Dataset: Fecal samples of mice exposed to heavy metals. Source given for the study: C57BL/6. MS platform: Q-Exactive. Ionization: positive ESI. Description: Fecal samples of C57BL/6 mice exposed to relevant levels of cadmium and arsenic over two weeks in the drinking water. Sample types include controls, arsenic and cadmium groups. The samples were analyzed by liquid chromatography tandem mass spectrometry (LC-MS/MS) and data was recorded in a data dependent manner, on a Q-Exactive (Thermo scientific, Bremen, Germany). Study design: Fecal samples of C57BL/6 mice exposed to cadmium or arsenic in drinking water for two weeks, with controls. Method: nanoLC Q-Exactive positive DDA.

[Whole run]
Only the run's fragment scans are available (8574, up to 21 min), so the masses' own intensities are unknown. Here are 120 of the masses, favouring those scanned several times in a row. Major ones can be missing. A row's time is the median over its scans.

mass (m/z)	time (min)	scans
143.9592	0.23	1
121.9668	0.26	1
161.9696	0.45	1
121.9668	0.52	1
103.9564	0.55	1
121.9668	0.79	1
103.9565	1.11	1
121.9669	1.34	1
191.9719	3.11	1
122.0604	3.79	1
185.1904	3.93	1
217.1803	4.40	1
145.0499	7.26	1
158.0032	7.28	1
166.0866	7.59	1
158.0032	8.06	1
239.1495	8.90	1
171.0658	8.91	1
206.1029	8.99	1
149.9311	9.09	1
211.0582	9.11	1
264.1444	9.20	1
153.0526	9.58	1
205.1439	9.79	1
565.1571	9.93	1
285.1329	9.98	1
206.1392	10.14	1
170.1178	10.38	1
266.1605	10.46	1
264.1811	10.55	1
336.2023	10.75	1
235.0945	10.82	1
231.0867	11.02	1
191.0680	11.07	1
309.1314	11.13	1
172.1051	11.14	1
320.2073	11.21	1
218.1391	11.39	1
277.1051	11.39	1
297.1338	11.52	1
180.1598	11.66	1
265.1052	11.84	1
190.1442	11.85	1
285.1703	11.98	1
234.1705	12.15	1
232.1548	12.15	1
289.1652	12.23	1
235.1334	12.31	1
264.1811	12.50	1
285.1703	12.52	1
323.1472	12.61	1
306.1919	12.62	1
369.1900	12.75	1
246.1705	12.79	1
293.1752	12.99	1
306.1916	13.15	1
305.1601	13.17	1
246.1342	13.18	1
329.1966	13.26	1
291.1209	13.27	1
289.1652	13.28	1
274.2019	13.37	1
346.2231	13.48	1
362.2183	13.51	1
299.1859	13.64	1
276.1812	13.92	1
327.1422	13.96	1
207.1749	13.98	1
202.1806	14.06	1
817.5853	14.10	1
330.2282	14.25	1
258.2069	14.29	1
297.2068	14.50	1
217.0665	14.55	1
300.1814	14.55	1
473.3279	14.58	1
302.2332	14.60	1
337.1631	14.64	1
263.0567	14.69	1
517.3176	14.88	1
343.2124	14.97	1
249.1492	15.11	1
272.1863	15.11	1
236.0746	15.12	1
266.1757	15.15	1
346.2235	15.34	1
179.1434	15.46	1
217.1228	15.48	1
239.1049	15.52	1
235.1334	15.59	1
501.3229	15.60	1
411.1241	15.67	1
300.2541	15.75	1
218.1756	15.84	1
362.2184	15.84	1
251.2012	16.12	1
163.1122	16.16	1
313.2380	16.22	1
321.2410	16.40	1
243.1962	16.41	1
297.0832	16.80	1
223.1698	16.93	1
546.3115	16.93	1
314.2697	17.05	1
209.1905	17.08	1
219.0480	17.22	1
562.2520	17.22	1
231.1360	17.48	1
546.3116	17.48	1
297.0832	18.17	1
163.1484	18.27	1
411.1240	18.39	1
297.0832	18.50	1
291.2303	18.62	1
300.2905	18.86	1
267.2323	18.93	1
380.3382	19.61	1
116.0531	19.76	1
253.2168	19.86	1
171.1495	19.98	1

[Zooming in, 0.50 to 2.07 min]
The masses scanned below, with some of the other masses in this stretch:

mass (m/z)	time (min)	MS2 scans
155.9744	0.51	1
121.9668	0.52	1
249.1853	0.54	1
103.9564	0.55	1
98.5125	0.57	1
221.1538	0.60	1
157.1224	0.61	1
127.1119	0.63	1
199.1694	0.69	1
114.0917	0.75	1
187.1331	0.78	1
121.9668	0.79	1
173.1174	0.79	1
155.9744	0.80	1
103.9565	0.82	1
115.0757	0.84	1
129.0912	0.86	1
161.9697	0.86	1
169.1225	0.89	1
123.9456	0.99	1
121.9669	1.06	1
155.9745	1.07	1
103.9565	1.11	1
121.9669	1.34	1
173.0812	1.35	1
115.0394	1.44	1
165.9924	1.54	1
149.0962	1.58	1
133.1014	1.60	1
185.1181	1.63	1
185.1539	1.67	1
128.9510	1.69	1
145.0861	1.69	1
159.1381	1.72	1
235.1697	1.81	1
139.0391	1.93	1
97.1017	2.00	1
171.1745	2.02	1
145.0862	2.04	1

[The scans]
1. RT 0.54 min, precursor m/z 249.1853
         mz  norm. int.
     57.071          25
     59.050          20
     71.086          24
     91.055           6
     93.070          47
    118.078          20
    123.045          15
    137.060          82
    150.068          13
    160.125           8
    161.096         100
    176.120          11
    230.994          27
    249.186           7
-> C16H25O2+; most likely C16H24O2 as [M+H]+. No structure assigned. Estimated probability 0.95.
Peak assignments:
57.071 C4H9+
59.050 C3H7O+
71.086 C5H11+
91.055 C7H7+
93.070 C7H9+
118.078 C9H10+•
123.045 C7H7O2+
137.060 C8H9O2+
150.068 C9H10O2+•
161.096 C11H13O+
176.120 C12H16O+•
249.186 C16H25O2+ (precursor)

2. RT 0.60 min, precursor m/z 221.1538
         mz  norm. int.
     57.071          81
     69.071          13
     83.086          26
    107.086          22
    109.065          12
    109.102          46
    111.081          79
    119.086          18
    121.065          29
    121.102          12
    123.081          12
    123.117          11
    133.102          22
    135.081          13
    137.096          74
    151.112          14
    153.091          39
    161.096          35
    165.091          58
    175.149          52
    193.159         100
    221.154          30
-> Ion formula C14H21O2+; adduct and structure open. Estimated probability 1.00.
Peak assignments:
57.071 C4H9+
69.071 C5H9+
83.086 C6H11+
107.086 C8H11+
109.065 C7H9O+
109.102 C8H13+
111.081 C7H11O+
119.086 C9H11+
121.065 C8H9O+
121.102 C9H13+
123.081 C8H11O+
123.117 C9H15+
133.102 C10H13+
135.081 C9H11O+
137.096 C9H13O+
151.112 C10H15O+
153.091 C9H13O2+
161.096 C11H13O+
165.091 C10H13O2+
175.149 C13H19+
193.159 C13H21O+
221.154 C14H21O2+ (precursor)

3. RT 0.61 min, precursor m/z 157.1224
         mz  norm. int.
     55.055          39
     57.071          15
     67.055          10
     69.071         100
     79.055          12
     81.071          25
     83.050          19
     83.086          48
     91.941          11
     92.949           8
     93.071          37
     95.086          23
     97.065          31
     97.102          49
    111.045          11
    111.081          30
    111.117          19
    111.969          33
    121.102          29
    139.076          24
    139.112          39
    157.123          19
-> C9H17O2+; most likely C9H16O2 as [M+H]+. No structure assigned. Estimated probability 0.94. Class: Lactones.
Possible structures for C9H16O2 [M+H]+ (probability):
Hept-trans-2-en-1-yl acetate, CCCCC=CCOC(C)=O, p=3%
hex-2-en-1-yl propanoate, CCCC=CCOC(=O)CC, p=3%
Delta-nonalactone, CCCCC1CCCC(=O)O1, p=3%
Allyl hexanoate, C=CCOC(=O)CCCCC, p=3%
other, p=88%
Peak assignments:
55.055 C4H7+
57.071 C4H9+
67.055 C5H7+
69.071 C5H9+
79.055 C6H7+
81.071 C6H9+
83.050 C5H7O+
83.086 C6H11+
93.071 C7H9+
95.086 C7H11+
97.065 C6H9O+
97.102 C7H13+
111.081 C7H11O+
111.117 C8H15+
121.102 C9H13+
139.112 C9H15O+
157.123 C9H17O2+ (precursor)

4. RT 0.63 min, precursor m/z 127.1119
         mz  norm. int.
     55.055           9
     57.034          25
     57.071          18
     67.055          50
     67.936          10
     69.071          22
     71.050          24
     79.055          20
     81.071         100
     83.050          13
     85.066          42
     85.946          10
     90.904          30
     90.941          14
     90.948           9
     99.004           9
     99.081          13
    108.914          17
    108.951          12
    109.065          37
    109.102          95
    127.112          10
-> Ion formula C8H15O+; adduct and structure open. Estimated probability 1.00.
Peak assignments:
55.055 C4H7+
57.034 C3H5O+
57.071 C4H9+
67.055 C5H7+
69.071 C5H9+
71.050 C4H7O+
79.055 C6H7+
81.071 C6H9+
83.050 C5H7O+
85.066 C5H9O+
99.081 C6H11O+
109.102 C8H13+
127.112 C8H15O+ (precursor)

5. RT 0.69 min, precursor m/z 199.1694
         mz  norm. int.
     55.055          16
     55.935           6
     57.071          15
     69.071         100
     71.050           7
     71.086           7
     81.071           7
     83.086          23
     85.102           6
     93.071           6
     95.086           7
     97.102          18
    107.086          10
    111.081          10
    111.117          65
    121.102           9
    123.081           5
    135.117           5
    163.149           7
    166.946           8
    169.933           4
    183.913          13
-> Ion formula C12H23O2+; adduct and structure open. Estimated probability 1.00.
Peak assignments:
55.055 C4H7+
57.071 C4H9+
69.071 C5H9+
71.050 C4H7O+
71.086 C5H11+
81.071 C6H9+
83.086 C6H11+
85.102 C6H13+
93.071 C7H9+
95.086 C7H11+
97.102 C7H13+
107.086 C8H11+
111.081 C7H11O+
111.117 C8H15+
121.102 C9H13+
135.117 C10H15+
163.149 C12H19+

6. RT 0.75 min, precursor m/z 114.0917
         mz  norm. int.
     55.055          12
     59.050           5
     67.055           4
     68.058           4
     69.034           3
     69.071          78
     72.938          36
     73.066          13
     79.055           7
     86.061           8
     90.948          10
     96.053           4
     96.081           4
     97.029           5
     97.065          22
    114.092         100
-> Ion formula C6H12NO+; adduct and structure open. Estimated probability 1.00.
Peak assignments:
55.055 C4H7+
59.050 C3H7O+
67.055 C5H7+
69.034 C4H5O+
69.071 C5H9+
73.066 C4H9O+
79.055 C6H7+
86.061 C4H8NO+
96.081 C6H10N+
97.065 C6H9O+
114.092 C6H12NO+ (precursor)

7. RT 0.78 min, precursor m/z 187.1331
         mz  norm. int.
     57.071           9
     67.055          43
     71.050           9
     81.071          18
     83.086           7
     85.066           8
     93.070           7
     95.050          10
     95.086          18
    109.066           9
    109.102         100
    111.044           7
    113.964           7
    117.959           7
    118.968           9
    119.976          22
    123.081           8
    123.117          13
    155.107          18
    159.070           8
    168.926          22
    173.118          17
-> C10H19O3+; most likely C10H18O3 as [M+H]+. No structure assigned. Estimated probability 0.92.
Peak assignments:
57.071 C4H9+
67.055 C5H7+
71.050 C4H7O+
81.071 C6H9+
83.086 C6H11+
85.066 C5H9O+
93.070 C7H9+
95.050 C6H7O+
95.086 C7H11+
109.066 C7H9O+
109.102 C8H13+
123.081 C8H11O+
123.117 C9H15+
155.107 C9H15O2+
173.118 C9H17O3+

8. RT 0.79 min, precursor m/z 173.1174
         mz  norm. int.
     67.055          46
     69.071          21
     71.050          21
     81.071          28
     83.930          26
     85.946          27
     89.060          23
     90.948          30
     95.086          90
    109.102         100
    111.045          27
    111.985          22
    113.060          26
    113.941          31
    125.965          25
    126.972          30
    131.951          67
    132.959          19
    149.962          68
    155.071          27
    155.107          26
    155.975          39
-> C9H17O3+; most likely C9H16O3 as [M+H]+. No structure assigned. Estimated probability 0.97.
Peak assignments:
67.055 C5H7+
69.071 C5H9+
71.050 C4H7O+
81.071 C6H9+
89.060 C4H9O2+
95.086 C7H11+
109.102 C8H13+
111.045 C6H7O2+
113.060 C6H9O2+
155.107 C9H15O2+

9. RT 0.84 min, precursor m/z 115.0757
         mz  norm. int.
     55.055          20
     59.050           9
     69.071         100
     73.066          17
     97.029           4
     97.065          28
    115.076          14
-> C6H11O2+; most likely C6H10O2 as [M+H]+. No structure assigned. Estimated probability 0.99.
Peak assignments:
55.055 C4H7+
59.050 C3H7O+
69.071 C5H9+
73.066 C4H9O+
97.065 C6H9O+
115.076 C6H11O2+ (precursor)

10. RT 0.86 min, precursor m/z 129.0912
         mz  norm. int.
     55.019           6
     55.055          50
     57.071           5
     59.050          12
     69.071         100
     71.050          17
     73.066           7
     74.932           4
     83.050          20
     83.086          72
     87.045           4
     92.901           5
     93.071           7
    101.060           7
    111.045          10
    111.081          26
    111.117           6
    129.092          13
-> C7H13O2+; most likely C7H12O2 as [M+H]+. No structure assigned. Estimated probability 0.90.
Peak assignments:
55.019 C3H3O+
55.055 C4H7+
57.071 C4H9+
59.050 C3H7O+
69.071 C5H9+
71.050 C4H7O+
73.066 C4H9O+
83.050 C5H7O+
83.086 C6H11+
87.045 C4H7O2+
93.071 C7H9+
101.060 C5H9O2+
111.081 C7H11O+
129.092 C7H13O2+ (precursor)

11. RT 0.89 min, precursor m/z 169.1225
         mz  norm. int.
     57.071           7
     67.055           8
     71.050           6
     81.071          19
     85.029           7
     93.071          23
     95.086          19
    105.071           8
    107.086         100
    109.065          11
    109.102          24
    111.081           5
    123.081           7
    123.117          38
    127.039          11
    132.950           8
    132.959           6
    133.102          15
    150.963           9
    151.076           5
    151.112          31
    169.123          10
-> C10H17O2+; most likely C10H16O2 as [M+H]+. No structure assigned. Estimated probability 0.98.
Peak assignments:
57.071 C4H9+
67.055 C5H7+
71.050 C4H7O+
81.071 C6H9+
85.029 C4H5O2+
93.071 C7H9+
95.086 C7H11+
105.071 C8H9+
107.086 C8H11+
109.065 C7H9O+
109.102 C8H13+
111.081 C7H11O+
123.081 C8H11O+
123.117 C9H15+
133.102 C10H13+
151.112 C10H15O+
169.123 C10H17O2+ (precursor)

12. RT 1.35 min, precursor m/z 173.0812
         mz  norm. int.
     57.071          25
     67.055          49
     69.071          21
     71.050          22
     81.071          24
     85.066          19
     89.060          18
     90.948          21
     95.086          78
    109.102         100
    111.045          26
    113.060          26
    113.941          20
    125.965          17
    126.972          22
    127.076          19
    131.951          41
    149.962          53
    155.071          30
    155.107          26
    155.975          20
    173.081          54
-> Ion formula C8H13O4+; adduct and structure open. Possibly formed in the source. Estimated probability 0.99.
Peak assignments:
57.071 C4H9+
67.055 C5H7+
69.071 C5H9+
71.050 C4H7O+
81.071 C6H9+
85.066 C5H9O+
89.060 C4H9O2+
95.086 C7H11+
111.045 C6H7O2+
113.060 C6H9O2+
127.076 C7H11O2+
155.071 C8H11O3+
173.081 C8H13O4+ (precursor)

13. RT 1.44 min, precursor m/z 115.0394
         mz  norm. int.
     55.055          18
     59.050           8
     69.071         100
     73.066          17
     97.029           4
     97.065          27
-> Best ion formula, uncertain: C5H7O3+. The call may need more than this one scan. Much of the strong signal is not assigned to this ion.

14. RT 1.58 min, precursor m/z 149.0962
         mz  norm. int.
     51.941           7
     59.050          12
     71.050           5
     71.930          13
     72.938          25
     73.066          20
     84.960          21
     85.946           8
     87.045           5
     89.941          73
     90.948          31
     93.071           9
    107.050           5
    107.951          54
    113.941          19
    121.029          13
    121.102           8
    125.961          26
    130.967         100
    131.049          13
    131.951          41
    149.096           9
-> Best ion formula, uncertain: C10H13O+. Another ion of the same compound would help confirm this. Much of the strong signal is not assigned to this ion.

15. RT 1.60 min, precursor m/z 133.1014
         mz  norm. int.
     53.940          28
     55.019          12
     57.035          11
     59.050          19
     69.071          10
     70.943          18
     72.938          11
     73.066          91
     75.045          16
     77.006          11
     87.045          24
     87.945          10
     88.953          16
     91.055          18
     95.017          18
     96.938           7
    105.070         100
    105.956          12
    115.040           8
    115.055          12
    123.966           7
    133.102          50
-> Ion formula C10H13+; adduct and structure open. Much of the strong signal is not assigned to this ion.

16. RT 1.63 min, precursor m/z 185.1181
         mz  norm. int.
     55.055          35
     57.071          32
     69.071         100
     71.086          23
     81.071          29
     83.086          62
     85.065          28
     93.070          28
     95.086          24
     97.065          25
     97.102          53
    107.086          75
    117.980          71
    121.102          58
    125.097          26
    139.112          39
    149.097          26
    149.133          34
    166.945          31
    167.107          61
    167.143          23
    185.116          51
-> Losses from the precursor: H2O to 167.107, CH2O2 to 139.112, C2H4O2 to 125.097, CH2O2 + H2O to 121.102. By mass alone: 121.102 C9H13+, 107.086 C8H11+, 97.102 C7H13+, 95.086 C7H11+, 93.070 C7H9+, 85.065 C5H9O+, 83.086 C6H11+, 81.071 C6H9+, 71.086 C5H11+, 69.071 C5H9+, 57.071 C4H9+, 55.055 C4H7+. Formula: undetermined. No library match.

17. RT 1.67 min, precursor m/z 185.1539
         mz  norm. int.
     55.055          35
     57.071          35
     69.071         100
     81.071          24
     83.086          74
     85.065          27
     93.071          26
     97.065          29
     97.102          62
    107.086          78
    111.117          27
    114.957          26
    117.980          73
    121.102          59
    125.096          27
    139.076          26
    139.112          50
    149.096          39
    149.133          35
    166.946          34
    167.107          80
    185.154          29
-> Tentatively delta-Undecalactone, CCCCCCC1CCCC(=O)O1 or a related isomer (C11H20O2, [M+H]+). Estimated probability 0.60.
Possible structures for C11H20O2 [M+H]+ (probability):
delta-Undecalactone, CCCCCCC1CCCC(=O)O1, p=16%
CCCCCCC1(C)CCC(=O)O1, p=4%
other, p=80%
Peak assignments:
55.055 C4H7+
57.071 C4H9+
69.071 C5H9+
81.071 C6H9+
83.086 C6H11+
85.065 C5H9O+
93.071 C7H9+
97.065 C6H9O+
97.102 C7H13+
107.086 C8H11+
111.117 C8H15+
121.102 C9H13+
125.096 C8H13O+
139.112 C9H15O+
149.133 C11H17+
185.154 C11H21O2+ (precursor)

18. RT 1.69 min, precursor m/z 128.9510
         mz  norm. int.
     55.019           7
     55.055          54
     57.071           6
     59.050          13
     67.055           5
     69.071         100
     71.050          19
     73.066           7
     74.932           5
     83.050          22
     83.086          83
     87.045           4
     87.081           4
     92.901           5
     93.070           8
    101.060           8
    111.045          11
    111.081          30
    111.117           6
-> Best ion formula, uncertain: C2H3Cl2O2+. The call may need more than this one scan. Much of the strong signal is not assigned to this ion.

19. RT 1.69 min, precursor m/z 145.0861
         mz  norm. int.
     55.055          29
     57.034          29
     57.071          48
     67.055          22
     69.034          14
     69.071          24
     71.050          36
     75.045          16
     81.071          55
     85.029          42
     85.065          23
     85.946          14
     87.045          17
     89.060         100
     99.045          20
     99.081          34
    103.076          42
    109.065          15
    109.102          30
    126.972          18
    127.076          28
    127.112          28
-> C7H13O3+; most likely C7H12O3 as [M+H]+. No structure assigned. Estimated probability 0.97.
Peak assignments:
55.055 C4H7+
57.034 C3H5O+
57.071 C4H9+
67.055 C5H7+
69.034 C4H5O+
69.071 C5H9+
71.050 C4H7O+
75.045 C3H7O2+
81.071 C6H9+
85.029 C4H5O2+
85.065 C5H9O+
87.045 C4H7O2+
89.060 C4H9O2+
99.045 C5H7O2+
99.081 C6H11O+
103.076 C5H11O2+
109.065 C7H9O+
127.076 C7H11O2+

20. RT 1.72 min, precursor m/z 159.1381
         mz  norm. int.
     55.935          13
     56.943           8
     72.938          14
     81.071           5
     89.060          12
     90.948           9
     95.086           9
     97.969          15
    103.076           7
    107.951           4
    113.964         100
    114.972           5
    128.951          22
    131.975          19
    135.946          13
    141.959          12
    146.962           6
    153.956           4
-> C9H19O2+; most likely C9H18O2 as [M+H]+. No structure assigned. Much of the strong signal is not assigned to this ion.

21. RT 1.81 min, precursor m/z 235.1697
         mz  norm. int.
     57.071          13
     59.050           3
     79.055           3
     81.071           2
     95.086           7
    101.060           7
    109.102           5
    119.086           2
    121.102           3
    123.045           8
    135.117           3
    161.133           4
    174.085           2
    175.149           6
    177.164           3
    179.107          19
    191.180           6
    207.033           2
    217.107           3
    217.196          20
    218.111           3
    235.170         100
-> C15H23O2+; most likely C15H22O2 as [M+H]+. No structure assigned. Estimated probability 0.95.
Peak assignments:
57.071 C4H9+
59.050 C3H7O+
79.055 C6H7+
81.071 C6H9+
95.086 C7H11+
101.060 C5H9O2+
109.102 C8H13+
119.086 C9H11+
121.102 C9H13+
123.045 C7H7O2+
135.117 C10H15+
161.133 C12H17+
175.149 C13H19+
177.164 C13H21+
179.107 C11H15O2+
191.180 C14H23+
235.170 C15H23O2+ (precursor)

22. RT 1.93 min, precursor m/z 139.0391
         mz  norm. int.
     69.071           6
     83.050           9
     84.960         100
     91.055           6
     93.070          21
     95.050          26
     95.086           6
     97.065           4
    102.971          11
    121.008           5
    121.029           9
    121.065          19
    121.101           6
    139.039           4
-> C7H7O3+; most likely C7H6O3 as [M+H]+. No structure assigned. Much of the strong signal is not assigned to this ion.

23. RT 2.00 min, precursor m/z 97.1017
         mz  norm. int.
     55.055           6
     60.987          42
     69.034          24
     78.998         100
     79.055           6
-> Best ion formula, uncertain: C7H13+. Another ion of the same compound would help confirm this.

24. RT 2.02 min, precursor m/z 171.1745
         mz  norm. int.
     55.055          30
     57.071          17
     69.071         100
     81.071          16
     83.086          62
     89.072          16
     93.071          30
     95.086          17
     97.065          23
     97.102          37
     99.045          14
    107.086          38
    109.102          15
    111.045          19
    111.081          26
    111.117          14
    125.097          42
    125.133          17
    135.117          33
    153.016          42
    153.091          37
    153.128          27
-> C11H23O+; most likely C11H22O as [M+H]+. No structure assigned.

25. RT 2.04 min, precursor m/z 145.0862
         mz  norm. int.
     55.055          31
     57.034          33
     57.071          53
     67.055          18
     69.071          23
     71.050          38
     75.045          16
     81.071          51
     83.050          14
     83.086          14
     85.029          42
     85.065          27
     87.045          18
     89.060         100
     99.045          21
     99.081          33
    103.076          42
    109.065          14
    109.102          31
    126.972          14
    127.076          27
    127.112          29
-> C7H13O3+; most likely C7H12O3 as [M+H]+. No structure assigned. Estimated probability 0.97.
Peak assignments:
55.055 C4H7+
57.034 C3H5O+
57.071 C4H9+
67.055 C5H7+
69.071 C5H9+
71.050 C4H7O+
75.045 C3H7O2+
81.071 C6H9+
83.050 C5H7O+
83.086 C6H11+
85.029 C4H5O2+
85.065 C5H9O+
87.045 C4H7O2+
89.060 C4H9O2+
99.045 C5H7O2+
99.081 C6H11O+
103.076 C5H11O2+
109.065 C7H9O+
127.076 C7H11O2+

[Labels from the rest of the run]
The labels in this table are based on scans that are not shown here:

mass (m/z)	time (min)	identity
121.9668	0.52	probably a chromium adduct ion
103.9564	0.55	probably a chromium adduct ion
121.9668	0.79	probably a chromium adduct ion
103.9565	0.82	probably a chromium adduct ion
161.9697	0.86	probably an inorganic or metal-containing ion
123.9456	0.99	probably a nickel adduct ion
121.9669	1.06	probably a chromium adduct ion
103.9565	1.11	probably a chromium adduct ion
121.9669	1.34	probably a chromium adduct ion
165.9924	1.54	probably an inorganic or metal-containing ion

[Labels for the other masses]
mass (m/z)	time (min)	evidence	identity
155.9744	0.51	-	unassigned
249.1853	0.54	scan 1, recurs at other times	probably C16H24O2 [M+H]+ (perhaps background, or a peak's tail)
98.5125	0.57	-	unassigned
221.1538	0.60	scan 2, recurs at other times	C14H21O2+ (perhaps background, or a peak's tail)
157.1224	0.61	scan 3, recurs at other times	probably C9H16O2 [M+H]+ (perhaps background, or a peak's tail)
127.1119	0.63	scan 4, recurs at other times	C8H15O+ (perhaps background, or a peak's tail)
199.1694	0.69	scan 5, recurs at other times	C12H23O2+ (perhaps background, or a peak's tail)
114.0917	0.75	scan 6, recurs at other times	C6H12NO+ (perhaps background, or a peak's tail)
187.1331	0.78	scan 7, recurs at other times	probably C10H18O3 [M+H]+ (perhaps background, or a peak's tail)
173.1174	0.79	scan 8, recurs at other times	probably C9H16O3 [M+H]+ (perhaps background, or a peak's tail)
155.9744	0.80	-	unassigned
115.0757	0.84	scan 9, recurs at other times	probably C6H10O2 [M+H]+ (perhaps background, or a peak's tail)
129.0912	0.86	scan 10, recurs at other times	probably C7H12O2 [M+H]+ (perhaps background, or a peak's tail)
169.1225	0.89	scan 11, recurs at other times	probably C10H16O2 [M+H]+ (perhaps background, or a peak's tail)
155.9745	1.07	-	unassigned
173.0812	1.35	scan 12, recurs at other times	C8H13O4+ (perhaps background, or a peak's tail)
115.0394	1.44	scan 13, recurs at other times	tentatively C5H7O3+ (the spectrum may be mixed) (perhaps background, or a peak's tail)
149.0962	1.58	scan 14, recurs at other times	tentatively C10H13O+ (the spectrum may be mixed) (perhaps background, or a peak's tail)
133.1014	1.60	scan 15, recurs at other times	probably C10H13+ (the spectrum may be mixed) (perhaps background, or a peak's tail)
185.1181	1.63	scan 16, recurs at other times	unassigned (perhaps background, or a peak's tail)
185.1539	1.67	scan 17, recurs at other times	tentatively delta-Undecalactone or an isomer, C11H20O2 [M+H]+ (perhaps background, or a peak's tail)
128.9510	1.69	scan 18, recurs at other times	tentatively C2H3Cl2O2+ (the spectrum may be mixed) (perhaps background, or a peak's tail)
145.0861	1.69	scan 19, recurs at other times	probably C7H12O3 [M+H]+ (perhaps background, or a peak's tail)
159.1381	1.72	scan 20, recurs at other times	probably C9H18O2 [M+H]+ (the spectrum may be mixed) (perhaps background, or a peak's tail)
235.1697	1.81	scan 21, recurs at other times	probably C15H22O2 [M+H]+ (perhaps background, or a peak's tail)
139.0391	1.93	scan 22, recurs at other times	probably C7H6O3 [M+H]+ (the spectrum may be mixed) (perhaps background, or a peak's tail)
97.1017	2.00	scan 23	tentatively C7H13+
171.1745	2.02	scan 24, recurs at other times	probably C11H22O [M+H]+ (perhaps background, or a peak's tail)
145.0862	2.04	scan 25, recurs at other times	probably C7H12O3 [M+H]+ (perhaps background, or a peak's tail)